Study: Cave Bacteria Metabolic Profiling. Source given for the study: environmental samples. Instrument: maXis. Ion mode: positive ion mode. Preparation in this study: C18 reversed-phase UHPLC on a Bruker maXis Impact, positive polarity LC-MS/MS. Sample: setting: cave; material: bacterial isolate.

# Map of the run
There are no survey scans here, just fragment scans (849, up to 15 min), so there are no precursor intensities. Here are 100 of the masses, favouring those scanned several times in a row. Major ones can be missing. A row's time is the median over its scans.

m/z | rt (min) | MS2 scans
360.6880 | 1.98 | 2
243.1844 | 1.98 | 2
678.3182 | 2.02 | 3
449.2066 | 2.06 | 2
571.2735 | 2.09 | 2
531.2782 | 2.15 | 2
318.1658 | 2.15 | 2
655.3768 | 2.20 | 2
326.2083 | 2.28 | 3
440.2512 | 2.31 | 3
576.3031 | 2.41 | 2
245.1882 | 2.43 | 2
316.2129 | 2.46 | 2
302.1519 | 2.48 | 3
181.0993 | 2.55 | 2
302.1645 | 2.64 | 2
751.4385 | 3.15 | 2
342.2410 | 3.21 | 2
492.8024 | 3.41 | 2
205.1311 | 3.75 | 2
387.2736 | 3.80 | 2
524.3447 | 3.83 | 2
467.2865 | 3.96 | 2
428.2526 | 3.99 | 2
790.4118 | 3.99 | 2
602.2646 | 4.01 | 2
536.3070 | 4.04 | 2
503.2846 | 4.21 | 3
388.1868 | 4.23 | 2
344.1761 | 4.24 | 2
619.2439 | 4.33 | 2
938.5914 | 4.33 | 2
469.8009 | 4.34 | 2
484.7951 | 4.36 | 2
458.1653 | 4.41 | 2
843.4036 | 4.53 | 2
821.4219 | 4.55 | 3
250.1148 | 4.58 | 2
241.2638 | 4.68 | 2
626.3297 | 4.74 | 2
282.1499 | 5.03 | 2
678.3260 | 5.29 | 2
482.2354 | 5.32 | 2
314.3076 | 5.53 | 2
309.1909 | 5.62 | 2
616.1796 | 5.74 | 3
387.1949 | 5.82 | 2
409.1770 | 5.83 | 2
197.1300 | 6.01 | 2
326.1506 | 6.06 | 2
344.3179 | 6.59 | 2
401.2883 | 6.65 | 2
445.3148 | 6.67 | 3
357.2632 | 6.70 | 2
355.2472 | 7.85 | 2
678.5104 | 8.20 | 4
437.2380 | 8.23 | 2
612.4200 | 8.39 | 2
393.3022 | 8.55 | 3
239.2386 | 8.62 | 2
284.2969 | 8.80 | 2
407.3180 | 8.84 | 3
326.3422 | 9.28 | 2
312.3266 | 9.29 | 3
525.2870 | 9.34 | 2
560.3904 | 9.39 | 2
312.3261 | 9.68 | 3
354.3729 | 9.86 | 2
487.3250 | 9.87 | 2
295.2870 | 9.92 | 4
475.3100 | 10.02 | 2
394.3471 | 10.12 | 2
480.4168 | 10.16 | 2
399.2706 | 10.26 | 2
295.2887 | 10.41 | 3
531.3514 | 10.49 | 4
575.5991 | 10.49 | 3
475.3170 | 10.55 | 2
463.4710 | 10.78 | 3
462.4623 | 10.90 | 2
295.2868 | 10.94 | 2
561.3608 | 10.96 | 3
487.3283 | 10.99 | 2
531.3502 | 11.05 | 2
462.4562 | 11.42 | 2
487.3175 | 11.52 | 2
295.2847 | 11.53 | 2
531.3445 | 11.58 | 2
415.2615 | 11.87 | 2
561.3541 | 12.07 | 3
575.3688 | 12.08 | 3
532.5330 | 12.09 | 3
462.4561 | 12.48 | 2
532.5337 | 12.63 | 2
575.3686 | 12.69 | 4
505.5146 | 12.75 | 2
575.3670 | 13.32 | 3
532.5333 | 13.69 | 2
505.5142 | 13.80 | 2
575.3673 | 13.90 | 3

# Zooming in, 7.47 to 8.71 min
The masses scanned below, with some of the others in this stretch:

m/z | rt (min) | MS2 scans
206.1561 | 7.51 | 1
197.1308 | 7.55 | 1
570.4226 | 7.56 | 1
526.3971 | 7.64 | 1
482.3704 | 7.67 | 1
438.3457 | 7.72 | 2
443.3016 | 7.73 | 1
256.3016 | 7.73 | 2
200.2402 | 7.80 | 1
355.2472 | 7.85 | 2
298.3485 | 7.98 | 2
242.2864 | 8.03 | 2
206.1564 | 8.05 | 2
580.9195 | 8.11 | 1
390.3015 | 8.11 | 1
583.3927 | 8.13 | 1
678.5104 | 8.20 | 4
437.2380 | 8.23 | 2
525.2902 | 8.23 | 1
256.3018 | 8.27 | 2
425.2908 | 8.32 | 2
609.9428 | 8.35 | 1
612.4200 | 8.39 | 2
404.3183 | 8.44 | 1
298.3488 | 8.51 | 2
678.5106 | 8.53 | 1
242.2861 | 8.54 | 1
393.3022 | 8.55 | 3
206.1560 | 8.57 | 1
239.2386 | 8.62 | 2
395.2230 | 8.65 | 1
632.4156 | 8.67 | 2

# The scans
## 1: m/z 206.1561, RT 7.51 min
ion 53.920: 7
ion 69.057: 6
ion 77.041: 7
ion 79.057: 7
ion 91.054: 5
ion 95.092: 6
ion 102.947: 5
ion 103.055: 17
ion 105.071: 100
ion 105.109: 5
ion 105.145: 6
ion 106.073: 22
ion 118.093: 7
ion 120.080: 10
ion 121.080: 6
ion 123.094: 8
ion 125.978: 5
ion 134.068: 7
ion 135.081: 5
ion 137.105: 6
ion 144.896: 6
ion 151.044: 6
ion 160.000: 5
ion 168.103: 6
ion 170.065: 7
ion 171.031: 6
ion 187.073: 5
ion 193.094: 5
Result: Composition C13H20NO+; not identified further. A better scan would help confirm this. Confidence 0.97.
Annotated peaks: 91.054 = C7H7+ | 103.055 = C8H7+ | 105.071 = C8H9+ | 120.080 = C8H10N+ loss of C5H10O | 135.081 = C9H11O+ loss of C4H9N

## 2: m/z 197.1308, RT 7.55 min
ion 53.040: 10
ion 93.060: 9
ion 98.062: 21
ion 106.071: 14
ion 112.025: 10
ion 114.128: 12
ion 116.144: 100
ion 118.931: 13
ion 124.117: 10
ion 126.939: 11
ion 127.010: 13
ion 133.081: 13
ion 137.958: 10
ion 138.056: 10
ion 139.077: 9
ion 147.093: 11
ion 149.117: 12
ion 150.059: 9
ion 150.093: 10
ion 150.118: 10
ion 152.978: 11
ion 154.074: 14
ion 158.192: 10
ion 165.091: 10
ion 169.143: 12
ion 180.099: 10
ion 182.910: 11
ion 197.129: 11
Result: Low-mass fragments fit 116.144 C7H18N+, 53.040 C4H5+.

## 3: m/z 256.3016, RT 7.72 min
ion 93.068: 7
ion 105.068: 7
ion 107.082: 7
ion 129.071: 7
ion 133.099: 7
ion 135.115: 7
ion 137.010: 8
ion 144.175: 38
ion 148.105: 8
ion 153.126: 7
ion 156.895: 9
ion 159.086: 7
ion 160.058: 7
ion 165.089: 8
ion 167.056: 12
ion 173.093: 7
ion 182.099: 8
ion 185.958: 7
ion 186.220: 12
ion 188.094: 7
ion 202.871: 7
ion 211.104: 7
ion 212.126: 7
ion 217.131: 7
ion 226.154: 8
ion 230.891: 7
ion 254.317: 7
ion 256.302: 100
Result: Ion formula probably C17H38N+. A better scan would help confirm this.

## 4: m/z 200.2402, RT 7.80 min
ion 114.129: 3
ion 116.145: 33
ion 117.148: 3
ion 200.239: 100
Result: Low-mass fragments fit 116.145 C7H18N+, 114.129 C7H16N+.

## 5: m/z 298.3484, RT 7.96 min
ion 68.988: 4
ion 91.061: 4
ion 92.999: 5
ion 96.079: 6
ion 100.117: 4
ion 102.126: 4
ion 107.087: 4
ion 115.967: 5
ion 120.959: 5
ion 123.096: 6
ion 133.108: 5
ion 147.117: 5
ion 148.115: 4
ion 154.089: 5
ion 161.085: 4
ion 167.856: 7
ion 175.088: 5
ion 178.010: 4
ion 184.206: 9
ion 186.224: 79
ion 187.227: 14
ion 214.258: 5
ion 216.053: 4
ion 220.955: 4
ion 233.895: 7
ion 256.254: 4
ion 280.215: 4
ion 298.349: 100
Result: Ion formula probably C20H44N+. Confidence 0.66. Likely class: Organonitrogen compounds.
Annotated peaks: 184.206 = C12H26N+ | 186.224 = C12H28N+ | 298.349 = precursor

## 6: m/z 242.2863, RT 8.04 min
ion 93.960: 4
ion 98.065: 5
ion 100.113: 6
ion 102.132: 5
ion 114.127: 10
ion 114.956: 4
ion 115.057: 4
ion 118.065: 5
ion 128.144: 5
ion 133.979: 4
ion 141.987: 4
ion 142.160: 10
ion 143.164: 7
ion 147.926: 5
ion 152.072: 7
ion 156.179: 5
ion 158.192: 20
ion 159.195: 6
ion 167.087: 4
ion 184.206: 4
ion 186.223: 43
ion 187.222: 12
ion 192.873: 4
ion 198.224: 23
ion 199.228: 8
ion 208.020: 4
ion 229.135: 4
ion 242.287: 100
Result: Composition C16H36N+; not identified further. Confidence 1.00. Likely class: Organonitrogen compounds.
Annotated peaks: 100.113 = C6H14N+ | 114.127 = C7H16N+ | 128.144 = C8H18N+ | 142.160 = C9H20N+ | 158.192 = C10H24N+ loss of C6H12 | 184.206 = C12H26N+ loss of C4H10 | 186.223 = C12H28N+ loss of C4H8 | 198.224 = C13H28N+ loss of C3H8 | 242.287 = precursor

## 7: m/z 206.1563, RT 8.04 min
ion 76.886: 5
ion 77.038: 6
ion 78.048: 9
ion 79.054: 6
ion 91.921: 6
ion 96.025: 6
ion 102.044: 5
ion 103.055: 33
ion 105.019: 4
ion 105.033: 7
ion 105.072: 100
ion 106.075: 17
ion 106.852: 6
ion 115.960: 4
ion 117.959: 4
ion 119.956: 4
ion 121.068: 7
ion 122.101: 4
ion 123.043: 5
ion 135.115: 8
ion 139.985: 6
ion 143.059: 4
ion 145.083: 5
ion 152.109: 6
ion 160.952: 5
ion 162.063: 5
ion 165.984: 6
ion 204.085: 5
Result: Composition C13H20NO+; not identified further. A better scan would help confirm this. Much of the strong signal is not assigned to this ion.

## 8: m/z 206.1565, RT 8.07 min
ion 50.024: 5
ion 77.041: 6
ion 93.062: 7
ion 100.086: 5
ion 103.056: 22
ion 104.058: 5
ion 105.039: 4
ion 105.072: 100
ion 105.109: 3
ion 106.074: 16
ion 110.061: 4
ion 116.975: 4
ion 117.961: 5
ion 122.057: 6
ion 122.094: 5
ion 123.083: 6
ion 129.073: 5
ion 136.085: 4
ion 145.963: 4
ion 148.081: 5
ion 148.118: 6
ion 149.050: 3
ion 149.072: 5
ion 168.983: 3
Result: Ion formula probably C13H20NO+. A better scan would help confirm this. Much of the strong signal is not assigned to this ion.

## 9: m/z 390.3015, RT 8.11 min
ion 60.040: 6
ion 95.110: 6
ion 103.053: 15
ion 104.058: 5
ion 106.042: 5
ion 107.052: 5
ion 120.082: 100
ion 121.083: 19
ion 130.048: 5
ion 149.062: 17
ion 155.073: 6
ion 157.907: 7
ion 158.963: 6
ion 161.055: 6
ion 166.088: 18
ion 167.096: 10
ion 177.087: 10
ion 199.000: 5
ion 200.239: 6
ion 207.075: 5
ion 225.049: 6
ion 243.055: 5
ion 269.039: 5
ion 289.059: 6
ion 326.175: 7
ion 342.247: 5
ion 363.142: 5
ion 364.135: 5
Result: Likely Phe-C15:0, CCCCCCCCCCCCCCC(=O)NC(Cc1ccccc1)C(=O)O or a close isomer (C24H39NO3, [M+H]+). Confidence 0.74. Likely class: Carboxylic acids and derivatives.
Annotated peaks: 103.053 = C8H7+ | 120.082 = C8H10N+ | 130.048 = C5H8NO3+ | 166.088 = C9H12NO2+ | 200.239 = C13H30N+ | 342.247 = C22H32NO2+
Ranked candidates for C24H39NO3 [M+H]+: Phe-C15:0, CCCCCCCCCCCCCCC(=O)NC(Cc1ccccc1)C(=O)O (31%) | none of these (69%)

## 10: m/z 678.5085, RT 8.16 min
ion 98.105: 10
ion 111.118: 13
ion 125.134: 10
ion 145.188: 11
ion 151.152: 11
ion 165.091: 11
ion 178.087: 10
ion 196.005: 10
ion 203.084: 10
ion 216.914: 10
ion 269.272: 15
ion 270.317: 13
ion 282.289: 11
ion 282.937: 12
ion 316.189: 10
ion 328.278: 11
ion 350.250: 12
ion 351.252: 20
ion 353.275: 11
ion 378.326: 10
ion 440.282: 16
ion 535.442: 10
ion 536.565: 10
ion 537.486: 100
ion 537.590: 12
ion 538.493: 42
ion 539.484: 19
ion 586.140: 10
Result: phosphatidylethanolamine; PE 31:0; C36H72NO8P; [M+H]+.
Annotated peaks: 111.118 = C8H15+ | 125.134 = C9H17+ | 165.091 = C10H13O2+ | 178.087 = C10H12NO2+ | 270.317 = C18H40N+ | 351.252 = C21H35O4+ | 440.282 = C20H43NO7P+ | 537.486 = C34H65O4+

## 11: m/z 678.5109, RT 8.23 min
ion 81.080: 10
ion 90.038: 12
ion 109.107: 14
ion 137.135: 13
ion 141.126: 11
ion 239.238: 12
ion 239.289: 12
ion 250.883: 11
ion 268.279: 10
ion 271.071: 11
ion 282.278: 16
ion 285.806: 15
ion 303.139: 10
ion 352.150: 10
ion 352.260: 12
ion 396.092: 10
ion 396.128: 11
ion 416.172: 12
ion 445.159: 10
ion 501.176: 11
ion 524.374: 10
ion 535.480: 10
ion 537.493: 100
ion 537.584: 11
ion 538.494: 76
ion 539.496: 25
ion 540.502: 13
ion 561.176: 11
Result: Likely formula C36H72NO8P ([M+H]+, ion C36H73NO8P+). Confidence 0.74. Likely class: Glycerophospholipids.
Annotated peaks: 141.126 = C9H17O+ | 239.238 = C16H31O+ | 271.071 = C12H16O5P+ | 282.278 = C18H36NO+ | 524.374 = C26H55NO7P+ | 535.480 = C31H68O4P+ | 537.493 = C34H65O4+ | 540.502 = C33H66NO4+

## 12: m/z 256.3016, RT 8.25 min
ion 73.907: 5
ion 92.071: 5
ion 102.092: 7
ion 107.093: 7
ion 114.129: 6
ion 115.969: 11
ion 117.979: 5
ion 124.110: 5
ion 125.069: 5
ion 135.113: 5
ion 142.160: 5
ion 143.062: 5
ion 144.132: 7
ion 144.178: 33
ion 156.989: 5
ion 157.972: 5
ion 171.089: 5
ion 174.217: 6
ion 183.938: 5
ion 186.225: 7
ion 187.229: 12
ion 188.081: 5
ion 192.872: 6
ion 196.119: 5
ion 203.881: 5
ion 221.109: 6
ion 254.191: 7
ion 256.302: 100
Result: Low-mass fragments fit 142.160 C9H20N+, 114.129 C7H16N+.

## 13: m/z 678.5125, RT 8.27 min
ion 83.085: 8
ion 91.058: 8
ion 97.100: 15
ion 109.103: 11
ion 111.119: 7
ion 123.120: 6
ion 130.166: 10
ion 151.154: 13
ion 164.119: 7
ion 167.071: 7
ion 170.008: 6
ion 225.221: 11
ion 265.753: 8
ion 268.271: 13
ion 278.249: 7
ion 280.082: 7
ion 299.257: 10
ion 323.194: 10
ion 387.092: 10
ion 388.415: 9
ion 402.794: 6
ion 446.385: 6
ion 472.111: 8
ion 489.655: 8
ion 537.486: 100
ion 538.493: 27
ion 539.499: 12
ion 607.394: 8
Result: Ion formula probably C36H73NO8P+. Confidence 0.74. Likely class: Glycerophospholipids.
Annotated peaks: 83.085 = C6H11+ | 97.100 = C7H13+ | 111.119 = C8H15+ | 167.071 = C9H11O3+ | 170.008 = C6H4NO5+ | 225.221 = C15H29O+ | 278.249 = C18H32NO+ | 299.257 = C18H35O3+ | 446.385 = C25H52NO5+ | 537.486 = C34H65O4+

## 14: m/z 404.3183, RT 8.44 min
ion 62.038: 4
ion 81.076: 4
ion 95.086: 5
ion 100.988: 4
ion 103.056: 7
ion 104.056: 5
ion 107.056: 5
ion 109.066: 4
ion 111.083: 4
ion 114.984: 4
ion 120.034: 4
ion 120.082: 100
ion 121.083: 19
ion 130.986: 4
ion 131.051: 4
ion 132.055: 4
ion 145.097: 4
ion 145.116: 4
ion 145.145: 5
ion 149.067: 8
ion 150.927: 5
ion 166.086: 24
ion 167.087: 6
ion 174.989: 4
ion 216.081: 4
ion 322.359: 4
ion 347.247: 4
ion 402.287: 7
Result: Likely Phe-C16:0, CCCCCCCCCCCCCCCC(=O)NC(Cc1ccccc1)C(=O)O or a close isomer (C25H41NO3, [M+H]+). Confidence 0.74. Likely class: Carboxylic acids and derivatives.
Annotated peaks: 95.086 = C7H11+ | 109.066 = C7H9O+ | 120.082 = C8H10N+ | 131.051 = C9H7O+ | 166.086 = C9H12NO2+
Ranked candidates for C25H41NO3 [M+H]+: Phe-C16:0, CCCCCCCCCCCCCCCC(=O)NC(Cc1ccccc1)C(=O)O (43%) | none of these (57%)

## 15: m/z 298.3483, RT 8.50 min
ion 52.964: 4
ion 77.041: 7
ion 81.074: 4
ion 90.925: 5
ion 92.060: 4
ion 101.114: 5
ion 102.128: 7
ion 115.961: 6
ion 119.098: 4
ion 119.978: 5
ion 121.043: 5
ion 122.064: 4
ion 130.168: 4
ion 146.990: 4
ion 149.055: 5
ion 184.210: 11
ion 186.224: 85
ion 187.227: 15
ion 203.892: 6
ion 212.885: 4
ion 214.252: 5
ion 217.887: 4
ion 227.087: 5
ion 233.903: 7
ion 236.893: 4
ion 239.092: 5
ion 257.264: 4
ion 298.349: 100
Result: Ion formula probably C20H44N+. Confidence 0.54.
Annotated peaks: 102.128 = C6H16N+ | 186.224 = C12H28N+ | 214.252 = C14H32N+ loss of C6H12 | 298.349 = precursor

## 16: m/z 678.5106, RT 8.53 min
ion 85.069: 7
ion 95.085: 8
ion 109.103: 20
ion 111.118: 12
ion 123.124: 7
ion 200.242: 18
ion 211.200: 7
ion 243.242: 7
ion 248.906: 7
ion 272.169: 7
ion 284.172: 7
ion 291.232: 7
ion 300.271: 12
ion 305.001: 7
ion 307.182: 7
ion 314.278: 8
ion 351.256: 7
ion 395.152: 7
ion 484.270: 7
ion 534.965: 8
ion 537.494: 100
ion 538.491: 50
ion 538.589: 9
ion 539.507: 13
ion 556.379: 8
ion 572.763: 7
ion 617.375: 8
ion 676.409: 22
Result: Lipid: PE 31:0 (C36H72NO8P, [M+H]+).
Annotated peaks: 95.085 = C7H11+ | 111.118 = C8H15+ | 291.232 = C19H31O2+ | 300.271 = C21H34N+ | 537.494 = C34H65O4+ | 539.507 = C34H67O4+

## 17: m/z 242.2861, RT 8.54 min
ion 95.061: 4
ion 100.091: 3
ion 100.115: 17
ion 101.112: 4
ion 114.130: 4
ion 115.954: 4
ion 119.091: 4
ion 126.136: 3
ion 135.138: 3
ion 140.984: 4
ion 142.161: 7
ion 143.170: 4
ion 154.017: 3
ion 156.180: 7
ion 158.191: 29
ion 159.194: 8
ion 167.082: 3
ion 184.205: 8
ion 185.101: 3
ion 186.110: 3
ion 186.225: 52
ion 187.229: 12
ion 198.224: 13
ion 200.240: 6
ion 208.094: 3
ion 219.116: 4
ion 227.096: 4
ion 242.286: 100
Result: Composition C16H36N+; not identified further. A better scan would help confirm this.

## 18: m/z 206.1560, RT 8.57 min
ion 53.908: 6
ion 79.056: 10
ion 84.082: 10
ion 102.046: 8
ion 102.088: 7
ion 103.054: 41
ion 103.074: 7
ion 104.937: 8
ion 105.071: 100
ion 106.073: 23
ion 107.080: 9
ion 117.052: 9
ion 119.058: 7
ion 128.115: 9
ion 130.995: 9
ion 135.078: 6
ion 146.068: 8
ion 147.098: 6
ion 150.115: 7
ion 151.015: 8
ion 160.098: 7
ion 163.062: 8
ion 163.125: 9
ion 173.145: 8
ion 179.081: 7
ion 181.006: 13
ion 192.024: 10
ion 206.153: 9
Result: Composition C13H20NO+; not identified further. A better scan would help confirm this. Confidence 0.96.
Annotated peaks: 84.082 = C5H10N+ | 103.054 = C8H7+ | 105.071 = C8H9+ | 206.153 = precursor

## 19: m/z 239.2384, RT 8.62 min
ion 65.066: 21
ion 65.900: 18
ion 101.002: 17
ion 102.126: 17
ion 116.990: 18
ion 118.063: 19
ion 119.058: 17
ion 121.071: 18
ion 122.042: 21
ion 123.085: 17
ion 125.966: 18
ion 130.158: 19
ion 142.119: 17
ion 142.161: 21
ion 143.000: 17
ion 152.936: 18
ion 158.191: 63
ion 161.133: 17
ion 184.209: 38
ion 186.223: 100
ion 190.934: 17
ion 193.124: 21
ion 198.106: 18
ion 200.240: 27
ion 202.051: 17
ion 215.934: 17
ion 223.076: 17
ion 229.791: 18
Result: No confident match or formula.

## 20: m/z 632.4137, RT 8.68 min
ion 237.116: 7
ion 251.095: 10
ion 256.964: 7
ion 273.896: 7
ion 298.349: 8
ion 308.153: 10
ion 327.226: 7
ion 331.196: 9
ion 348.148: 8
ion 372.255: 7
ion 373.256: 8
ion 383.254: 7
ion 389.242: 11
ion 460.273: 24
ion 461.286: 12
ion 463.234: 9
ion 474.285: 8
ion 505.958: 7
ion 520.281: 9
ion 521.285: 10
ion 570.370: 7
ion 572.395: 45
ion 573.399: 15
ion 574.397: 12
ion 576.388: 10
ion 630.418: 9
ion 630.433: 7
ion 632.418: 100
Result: Ion formula probably C34H59NNaO8+. A better scan would help confirm this. Confidence 0.73.
Annotated peaks: 298.349 = C20H44N+ | 327.226 = C20H32NaO2+ | 383.254 = C23H36NaO3+ | 463.234 = C23H36NaO8+ | 474.285 = C25H41NNaO6+ | 632.418 = precursor

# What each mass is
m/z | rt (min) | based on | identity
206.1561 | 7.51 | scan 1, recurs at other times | probably C13H20NO+ (perhaps background, or a peak's tail)
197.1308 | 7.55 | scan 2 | unknown
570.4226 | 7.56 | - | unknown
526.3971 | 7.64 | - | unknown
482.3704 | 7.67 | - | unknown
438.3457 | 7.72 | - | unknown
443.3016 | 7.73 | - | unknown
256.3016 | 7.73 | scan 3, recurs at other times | tentatively C17H38N+ (perhaps background, or a peak's tail)
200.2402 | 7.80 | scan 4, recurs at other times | unknown (perhaps background, or a peak's tail)
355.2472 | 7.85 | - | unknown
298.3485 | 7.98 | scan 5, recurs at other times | tentatively C20H44N+ (perhaps background, or a peak's tail)
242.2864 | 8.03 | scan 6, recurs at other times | C16H36N+ (perhaps background, or a peak's tail)
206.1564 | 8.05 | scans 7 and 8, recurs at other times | probably C13H20NO+ (the spectrum may be mixed) (perhaps background, or a peak's tail)
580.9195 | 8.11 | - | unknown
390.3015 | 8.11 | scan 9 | likely Phe-C15:0 or an isomer, C24H39NO3 [M+H]+
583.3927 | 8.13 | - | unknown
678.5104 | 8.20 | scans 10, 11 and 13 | PE 31:0, C36H72NO8P [M+H]+
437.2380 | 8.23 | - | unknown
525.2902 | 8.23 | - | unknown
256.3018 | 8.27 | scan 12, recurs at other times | unknown (perhaps background, or a peak's tail)
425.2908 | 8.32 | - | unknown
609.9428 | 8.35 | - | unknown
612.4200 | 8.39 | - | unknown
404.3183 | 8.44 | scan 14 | likely Phe-C16:0 or an isomer, C25H41NO3 [M+H]+
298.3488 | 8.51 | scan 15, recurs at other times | tentatively C20H44N+ (perhaps background, or a peak's tail)
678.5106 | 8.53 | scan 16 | PE 31:0, C36H72NO8P [M+H]+
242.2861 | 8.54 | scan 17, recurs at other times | probably C16H36N+ (perhaps background, or a peak's tail)
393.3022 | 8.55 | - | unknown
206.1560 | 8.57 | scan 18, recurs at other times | probably C13H20NO+ (perhaps background, or a peak's tail)
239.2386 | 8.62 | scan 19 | unknown
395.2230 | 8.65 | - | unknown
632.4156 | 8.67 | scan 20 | tentatively C34H59NNaO8+